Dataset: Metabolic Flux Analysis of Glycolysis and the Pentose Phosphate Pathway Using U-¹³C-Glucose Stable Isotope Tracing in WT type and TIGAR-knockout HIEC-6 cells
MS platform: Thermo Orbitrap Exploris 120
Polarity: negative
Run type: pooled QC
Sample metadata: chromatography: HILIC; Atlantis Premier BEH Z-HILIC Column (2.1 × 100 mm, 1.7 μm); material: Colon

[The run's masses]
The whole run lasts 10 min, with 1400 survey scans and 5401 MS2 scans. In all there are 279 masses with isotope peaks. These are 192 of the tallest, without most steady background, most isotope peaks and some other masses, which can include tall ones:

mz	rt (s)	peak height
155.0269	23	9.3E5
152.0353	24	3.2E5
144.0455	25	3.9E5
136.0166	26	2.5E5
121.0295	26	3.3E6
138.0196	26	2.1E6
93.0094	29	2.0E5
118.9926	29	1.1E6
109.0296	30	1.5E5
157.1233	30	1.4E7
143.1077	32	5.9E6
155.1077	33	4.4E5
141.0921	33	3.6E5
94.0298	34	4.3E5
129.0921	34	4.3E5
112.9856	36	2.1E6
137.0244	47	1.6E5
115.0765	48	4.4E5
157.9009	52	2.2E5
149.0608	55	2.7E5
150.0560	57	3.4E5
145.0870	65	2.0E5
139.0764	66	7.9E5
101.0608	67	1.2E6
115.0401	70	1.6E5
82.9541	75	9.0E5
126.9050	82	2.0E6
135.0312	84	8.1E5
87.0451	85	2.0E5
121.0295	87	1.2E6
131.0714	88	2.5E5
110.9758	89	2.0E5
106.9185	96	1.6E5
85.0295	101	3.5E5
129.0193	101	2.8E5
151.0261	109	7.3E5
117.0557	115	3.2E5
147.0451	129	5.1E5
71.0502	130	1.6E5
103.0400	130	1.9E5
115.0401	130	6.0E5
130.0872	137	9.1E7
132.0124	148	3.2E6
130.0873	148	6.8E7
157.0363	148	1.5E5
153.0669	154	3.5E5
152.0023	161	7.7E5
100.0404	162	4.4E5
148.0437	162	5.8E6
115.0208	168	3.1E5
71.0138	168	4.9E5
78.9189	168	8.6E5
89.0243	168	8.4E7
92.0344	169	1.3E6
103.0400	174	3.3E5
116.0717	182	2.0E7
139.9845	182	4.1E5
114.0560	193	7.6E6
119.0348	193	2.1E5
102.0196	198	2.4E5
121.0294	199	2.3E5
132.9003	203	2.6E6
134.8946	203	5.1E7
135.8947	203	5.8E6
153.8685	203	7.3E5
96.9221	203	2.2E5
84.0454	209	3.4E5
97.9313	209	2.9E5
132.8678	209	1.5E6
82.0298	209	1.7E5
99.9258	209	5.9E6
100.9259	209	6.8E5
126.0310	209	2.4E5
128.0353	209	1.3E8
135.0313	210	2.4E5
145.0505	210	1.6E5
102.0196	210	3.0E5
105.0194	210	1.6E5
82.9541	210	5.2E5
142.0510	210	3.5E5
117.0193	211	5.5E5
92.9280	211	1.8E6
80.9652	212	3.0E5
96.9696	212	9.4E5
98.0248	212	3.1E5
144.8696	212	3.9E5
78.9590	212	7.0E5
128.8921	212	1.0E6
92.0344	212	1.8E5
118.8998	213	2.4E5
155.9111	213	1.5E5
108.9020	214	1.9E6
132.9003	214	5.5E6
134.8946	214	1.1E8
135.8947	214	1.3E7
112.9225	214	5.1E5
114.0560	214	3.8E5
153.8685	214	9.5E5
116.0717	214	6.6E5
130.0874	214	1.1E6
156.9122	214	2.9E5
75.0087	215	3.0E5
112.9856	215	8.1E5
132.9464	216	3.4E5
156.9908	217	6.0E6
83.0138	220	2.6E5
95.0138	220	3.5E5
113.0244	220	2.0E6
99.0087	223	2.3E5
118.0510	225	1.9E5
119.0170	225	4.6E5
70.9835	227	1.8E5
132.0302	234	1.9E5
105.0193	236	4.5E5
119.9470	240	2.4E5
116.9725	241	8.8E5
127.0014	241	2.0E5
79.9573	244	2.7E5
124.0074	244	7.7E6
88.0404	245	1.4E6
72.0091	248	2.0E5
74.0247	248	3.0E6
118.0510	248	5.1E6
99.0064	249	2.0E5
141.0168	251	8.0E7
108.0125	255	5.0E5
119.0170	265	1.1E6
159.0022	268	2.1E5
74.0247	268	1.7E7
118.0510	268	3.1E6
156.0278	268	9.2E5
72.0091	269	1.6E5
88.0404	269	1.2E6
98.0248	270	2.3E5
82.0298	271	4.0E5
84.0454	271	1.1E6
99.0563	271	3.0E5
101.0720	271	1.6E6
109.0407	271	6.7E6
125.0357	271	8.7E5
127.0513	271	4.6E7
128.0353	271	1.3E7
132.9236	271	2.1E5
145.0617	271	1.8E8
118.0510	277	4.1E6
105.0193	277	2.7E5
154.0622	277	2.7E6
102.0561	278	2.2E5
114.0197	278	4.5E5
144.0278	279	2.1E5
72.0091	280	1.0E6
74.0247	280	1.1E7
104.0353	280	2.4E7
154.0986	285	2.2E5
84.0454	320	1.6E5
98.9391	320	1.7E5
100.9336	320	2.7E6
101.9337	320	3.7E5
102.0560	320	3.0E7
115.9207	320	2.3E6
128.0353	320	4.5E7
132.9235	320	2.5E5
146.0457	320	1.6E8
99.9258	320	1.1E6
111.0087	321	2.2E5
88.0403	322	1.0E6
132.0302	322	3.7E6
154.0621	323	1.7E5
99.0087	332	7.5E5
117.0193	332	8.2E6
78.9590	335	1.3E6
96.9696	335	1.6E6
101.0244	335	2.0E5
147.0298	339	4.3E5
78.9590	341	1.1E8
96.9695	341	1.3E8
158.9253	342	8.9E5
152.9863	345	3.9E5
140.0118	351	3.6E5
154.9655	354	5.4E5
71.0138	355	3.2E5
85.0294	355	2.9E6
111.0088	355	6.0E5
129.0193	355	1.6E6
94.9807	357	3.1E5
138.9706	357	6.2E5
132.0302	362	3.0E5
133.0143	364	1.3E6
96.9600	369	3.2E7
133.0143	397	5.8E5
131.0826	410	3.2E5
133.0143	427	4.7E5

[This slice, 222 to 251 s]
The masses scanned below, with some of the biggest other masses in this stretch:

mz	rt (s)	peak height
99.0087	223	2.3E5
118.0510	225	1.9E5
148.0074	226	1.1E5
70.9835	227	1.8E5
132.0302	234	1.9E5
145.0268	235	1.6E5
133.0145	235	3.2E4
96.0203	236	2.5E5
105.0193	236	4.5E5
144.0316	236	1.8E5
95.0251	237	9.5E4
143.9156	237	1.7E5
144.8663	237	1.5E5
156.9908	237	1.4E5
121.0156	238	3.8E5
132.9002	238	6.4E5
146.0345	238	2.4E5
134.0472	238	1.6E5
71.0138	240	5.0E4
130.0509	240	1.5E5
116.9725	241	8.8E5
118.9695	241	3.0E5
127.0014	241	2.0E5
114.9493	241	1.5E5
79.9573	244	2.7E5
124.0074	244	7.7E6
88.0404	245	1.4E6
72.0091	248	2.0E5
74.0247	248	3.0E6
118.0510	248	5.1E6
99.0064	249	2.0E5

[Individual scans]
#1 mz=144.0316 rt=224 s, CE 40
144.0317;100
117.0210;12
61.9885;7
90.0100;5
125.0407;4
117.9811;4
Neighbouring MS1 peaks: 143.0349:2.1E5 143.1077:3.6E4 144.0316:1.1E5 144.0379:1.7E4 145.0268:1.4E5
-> The ion is C6H2N5-.
Fragment ions:
  90.0100 C4N3-
  144.0317 C6H2N5- (precursor)

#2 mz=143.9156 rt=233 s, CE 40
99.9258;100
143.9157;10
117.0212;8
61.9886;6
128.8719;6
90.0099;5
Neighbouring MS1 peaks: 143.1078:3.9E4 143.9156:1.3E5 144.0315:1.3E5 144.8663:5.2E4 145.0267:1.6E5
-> Reads as inorganic or metal-containing ion. The spectrum may be mixed.

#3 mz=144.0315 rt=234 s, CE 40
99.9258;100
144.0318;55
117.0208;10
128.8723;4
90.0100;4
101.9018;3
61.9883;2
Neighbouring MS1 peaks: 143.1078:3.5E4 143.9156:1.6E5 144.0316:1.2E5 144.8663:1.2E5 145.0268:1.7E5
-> Tentative composition C6H2N5-. Some main peaks are unassigned, so the spectrum may be mixed. The spectrum may be mixed.

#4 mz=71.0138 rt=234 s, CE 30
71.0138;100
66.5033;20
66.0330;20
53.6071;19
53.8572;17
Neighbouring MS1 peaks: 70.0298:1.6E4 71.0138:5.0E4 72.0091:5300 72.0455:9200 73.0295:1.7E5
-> The ion is C3H3O2-. May be an in-source fragment.

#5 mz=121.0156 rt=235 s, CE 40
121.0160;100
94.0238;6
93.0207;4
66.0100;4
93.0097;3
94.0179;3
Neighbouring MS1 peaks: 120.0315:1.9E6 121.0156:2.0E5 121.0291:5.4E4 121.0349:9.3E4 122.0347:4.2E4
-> Tentative composition C4HN4O-.

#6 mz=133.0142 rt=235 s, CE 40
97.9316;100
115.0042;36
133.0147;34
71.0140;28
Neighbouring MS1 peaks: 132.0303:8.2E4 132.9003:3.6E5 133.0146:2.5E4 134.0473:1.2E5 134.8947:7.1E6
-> The ion is C4H5O5-. The spectrum may be mixed.

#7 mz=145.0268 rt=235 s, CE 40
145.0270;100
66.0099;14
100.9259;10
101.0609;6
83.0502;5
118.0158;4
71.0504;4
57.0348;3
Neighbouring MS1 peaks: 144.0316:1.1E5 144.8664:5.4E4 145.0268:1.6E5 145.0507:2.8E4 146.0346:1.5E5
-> Tentative composition C5HN6-. This spectrum alone may not be enough to confirm it. The spectrum may be mixed.

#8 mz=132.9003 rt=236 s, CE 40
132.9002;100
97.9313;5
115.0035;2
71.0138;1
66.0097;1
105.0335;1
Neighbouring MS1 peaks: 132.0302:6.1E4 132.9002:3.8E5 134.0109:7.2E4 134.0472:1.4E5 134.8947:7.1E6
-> Reads as inorganic or metal-containing ion. A better scan would help confirm this.

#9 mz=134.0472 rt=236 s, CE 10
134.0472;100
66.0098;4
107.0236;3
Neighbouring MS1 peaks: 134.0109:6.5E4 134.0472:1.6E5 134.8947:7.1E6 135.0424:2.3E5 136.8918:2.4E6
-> The ion is C5H4N5-.

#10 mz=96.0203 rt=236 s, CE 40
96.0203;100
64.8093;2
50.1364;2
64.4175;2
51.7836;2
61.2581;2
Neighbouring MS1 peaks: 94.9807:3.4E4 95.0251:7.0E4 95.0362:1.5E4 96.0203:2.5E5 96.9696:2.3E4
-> The ion is C3H2N3O-. A better scan would help confirm this.

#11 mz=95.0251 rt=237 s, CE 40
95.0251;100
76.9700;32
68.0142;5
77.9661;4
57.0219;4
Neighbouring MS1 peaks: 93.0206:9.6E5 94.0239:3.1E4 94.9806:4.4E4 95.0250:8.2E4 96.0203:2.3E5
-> Tentative composition C4H3N2O-.

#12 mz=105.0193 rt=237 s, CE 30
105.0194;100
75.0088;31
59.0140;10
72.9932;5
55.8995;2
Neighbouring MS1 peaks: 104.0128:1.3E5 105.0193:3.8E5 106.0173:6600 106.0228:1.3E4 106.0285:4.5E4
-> The ion is C3H5O4-. Class: Organooxygen compounds.
Fragment ions:
  59.0140 C2H3O2-
  72.9932 C2HO3-
  75.0088 C2H3O3-
  105.0194 C3H5O4- (precursor)

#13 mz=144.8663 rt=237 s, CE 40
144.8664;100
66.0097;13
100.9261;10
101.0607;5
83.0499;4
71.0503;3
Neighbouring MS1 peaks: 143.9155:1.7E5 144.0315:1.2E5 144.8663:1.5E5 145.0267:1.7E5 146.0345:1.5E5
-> Unassigned. The spectrum may be mixed.

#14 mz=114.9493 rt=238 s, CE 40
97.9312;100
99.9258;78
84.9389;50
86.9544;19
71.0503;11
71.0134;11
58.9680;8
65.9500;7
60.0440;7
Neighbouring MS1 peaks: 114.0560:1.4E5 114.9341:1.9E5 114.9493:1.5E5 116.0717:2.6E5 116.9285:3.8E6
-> Reads as inorganic or metal-containing ion. The spectrum may be mixed.

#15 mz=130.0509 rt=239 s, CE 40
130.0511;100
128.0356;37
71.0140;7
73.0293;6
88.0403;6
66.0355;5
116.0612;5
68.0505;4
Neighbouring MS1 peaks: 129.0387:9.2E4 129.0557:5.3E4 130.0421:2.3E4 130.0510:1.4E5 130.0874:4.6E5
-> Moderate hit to 4-hydroxyproline, OC1CNC(C(=O)O)C1; C5H9NO3 as [M-H]-. The formula is firmer than the structure.
Fragment ions:
  66.0355 C4H4N-
  68.0505 C4H6N-
  71.0140 C3H3O2-
  73.0293 C3H5O2-
  130.0511 C5H8NO3- (precursor)

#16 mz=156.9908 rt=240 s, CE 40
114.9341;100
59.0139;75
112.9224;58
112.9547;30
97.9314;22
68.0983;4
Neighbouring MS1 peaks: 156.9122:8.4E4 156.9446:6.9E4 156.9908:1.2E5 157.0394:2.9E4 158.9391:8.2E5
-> Losses from the precursor: H3PO4 to 59.0139. Fragments with one fitting formula: 59.0139 C2H3O2-. The spectrum may be mixed.

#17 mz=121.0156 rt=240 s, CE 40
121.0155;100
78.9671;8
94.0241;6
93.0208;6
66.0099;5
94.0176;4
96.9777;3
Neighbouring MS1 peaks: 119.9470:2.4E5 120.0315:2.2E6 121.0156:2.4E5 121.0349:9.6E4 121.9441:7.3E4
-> Tentative composition C4HN4O-. A better scan would help confirm this.

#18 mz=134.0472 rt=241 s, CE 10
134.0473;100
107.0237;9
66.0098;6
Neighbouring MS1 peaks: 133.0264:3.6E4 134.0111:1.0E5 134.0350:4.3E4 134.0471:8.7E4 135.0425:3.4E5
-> The ion is C5H4N5-.

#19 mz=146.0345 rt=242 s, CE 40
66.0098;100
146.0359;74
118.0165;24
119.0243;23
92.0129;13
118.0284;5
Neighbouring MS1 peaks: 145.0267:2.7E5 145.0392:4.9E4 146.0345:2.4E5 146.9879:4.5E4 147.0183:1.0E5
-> Tentative composition C7H4N3O-.

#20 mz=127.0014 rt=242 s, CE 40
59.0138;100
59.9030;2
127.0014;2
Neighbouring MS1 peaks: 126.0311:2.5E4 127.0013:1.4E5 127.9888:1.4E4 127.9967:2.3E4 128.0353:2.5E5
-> Tentatively Glyceric acid, O=C(O)C(O)CO (C3H6O4, [M+Na-2H]-). Another ion of the same compound would help confirm this.
Fragment ions:
  59.0138 C2H3O2-
  127.0014 C3H4NaO4- (precursor)

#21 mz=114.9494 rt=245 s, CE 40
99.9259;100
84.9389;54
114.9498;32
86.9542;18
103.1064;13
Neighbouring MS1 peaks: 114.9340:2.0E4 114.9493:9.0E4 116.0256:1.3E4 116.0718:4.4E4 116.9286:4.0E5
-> Reads as inorganic or metal-containing ion.

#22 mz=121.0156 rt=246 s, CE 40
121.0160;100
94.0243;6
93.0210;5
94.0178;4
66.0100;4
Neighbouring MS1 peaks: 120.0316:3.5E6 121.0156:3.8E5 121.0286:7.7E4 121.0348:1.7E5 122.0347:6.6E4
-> Tentative composition C4HN4O-.

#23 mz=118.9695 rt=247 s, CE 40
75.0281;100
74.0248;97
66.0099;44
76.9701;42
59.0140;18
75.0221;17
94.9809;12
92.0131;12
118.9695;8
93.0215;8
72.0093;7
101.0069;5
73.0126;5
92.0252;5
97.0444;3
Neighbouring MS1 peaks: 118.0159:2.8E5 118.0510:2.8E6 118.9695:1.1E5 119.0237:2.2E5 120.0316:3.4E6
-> Reads as inorganic or metal-containing ion. A better scan would help confirm this. The spectrum may be mixed.

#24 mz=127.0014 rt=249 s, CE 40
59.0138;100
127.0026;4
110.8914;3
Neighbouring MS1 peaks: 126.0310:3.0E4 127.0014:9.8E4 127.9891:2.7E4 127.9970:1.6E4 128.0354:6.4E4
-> Tentative composition C3H4NaO4-. Another ion of the same compound would help confirm this.
Fragment ions:
  59.0138 C2H3O2-
  127.0026 C3H4NaO4- (precursor)

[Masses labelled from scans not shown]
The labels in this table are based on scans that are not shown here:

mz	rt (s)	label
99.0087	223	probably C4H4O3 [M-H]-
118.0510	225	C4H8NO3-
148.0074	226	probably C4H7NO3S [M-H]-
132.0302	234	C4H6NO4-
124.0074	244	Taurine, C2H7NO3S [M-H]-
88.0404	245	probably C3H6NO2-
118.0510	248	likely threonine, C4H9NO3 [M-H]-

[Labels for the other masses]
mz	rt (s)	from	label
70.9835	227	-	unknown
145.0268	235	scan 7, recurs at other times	tentatively C5HN6- (the spectrum may be mixed) (perhaps background, or a peak's tail)
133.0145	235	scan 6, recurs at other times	probably C4H5O5- (the spectrum may be mixed) (perhaps background, or a peak's tail)
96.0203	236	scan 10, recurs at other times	probably C3H2N3O- (perhaps background, or a peak's tail)
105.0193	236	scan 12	C3H5O4-
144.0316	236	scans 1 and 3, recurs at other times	C6H2N5- (perhaps background, or a peak's tail)
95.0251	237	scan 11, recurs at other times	tentatively C4H3N2O- (perhaps background, or a peak's tail)
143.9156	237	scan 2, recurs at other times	probably an inorganic or metal-containing ion (perhaps background, or a peak's tail)
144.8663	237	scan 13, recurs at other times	unknown (perhaps background, or a peak's tail)
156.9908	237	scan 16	unknown
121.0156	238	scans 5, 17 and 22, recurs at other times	tentatively C4HN4O- (perhaps background, or a peak's tail)
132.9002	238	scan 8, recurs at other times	probably an inorganic or metal-containing ion (perhaps background, or a peak's tail)
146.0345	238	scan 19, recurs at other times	tentatively C7H4N3O- (perhaps background, or a peak's tail)
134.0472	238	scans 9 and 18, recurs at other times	C5H4N5- (perhaps background, or a peak's tail)
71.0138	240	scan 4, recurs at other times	probably C3H3O2- (perhaps background, or a peak's tail)
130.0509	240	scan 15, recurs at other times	tentatively 4-hydroxyproline or an isomer, C5H9NO3 [M-H]- (perhaps background, or a peak's tail)
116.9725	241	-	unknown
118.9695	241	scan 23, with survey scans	probably an isotope peak of 116.9725
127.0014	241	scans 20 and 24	tentatively Glyceric acid, C3H6O4 [M+Na-2H]-
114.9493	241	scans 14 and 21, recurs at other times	probably an inorganic or metal-containing ion (perhaps background, or a peak's tail)
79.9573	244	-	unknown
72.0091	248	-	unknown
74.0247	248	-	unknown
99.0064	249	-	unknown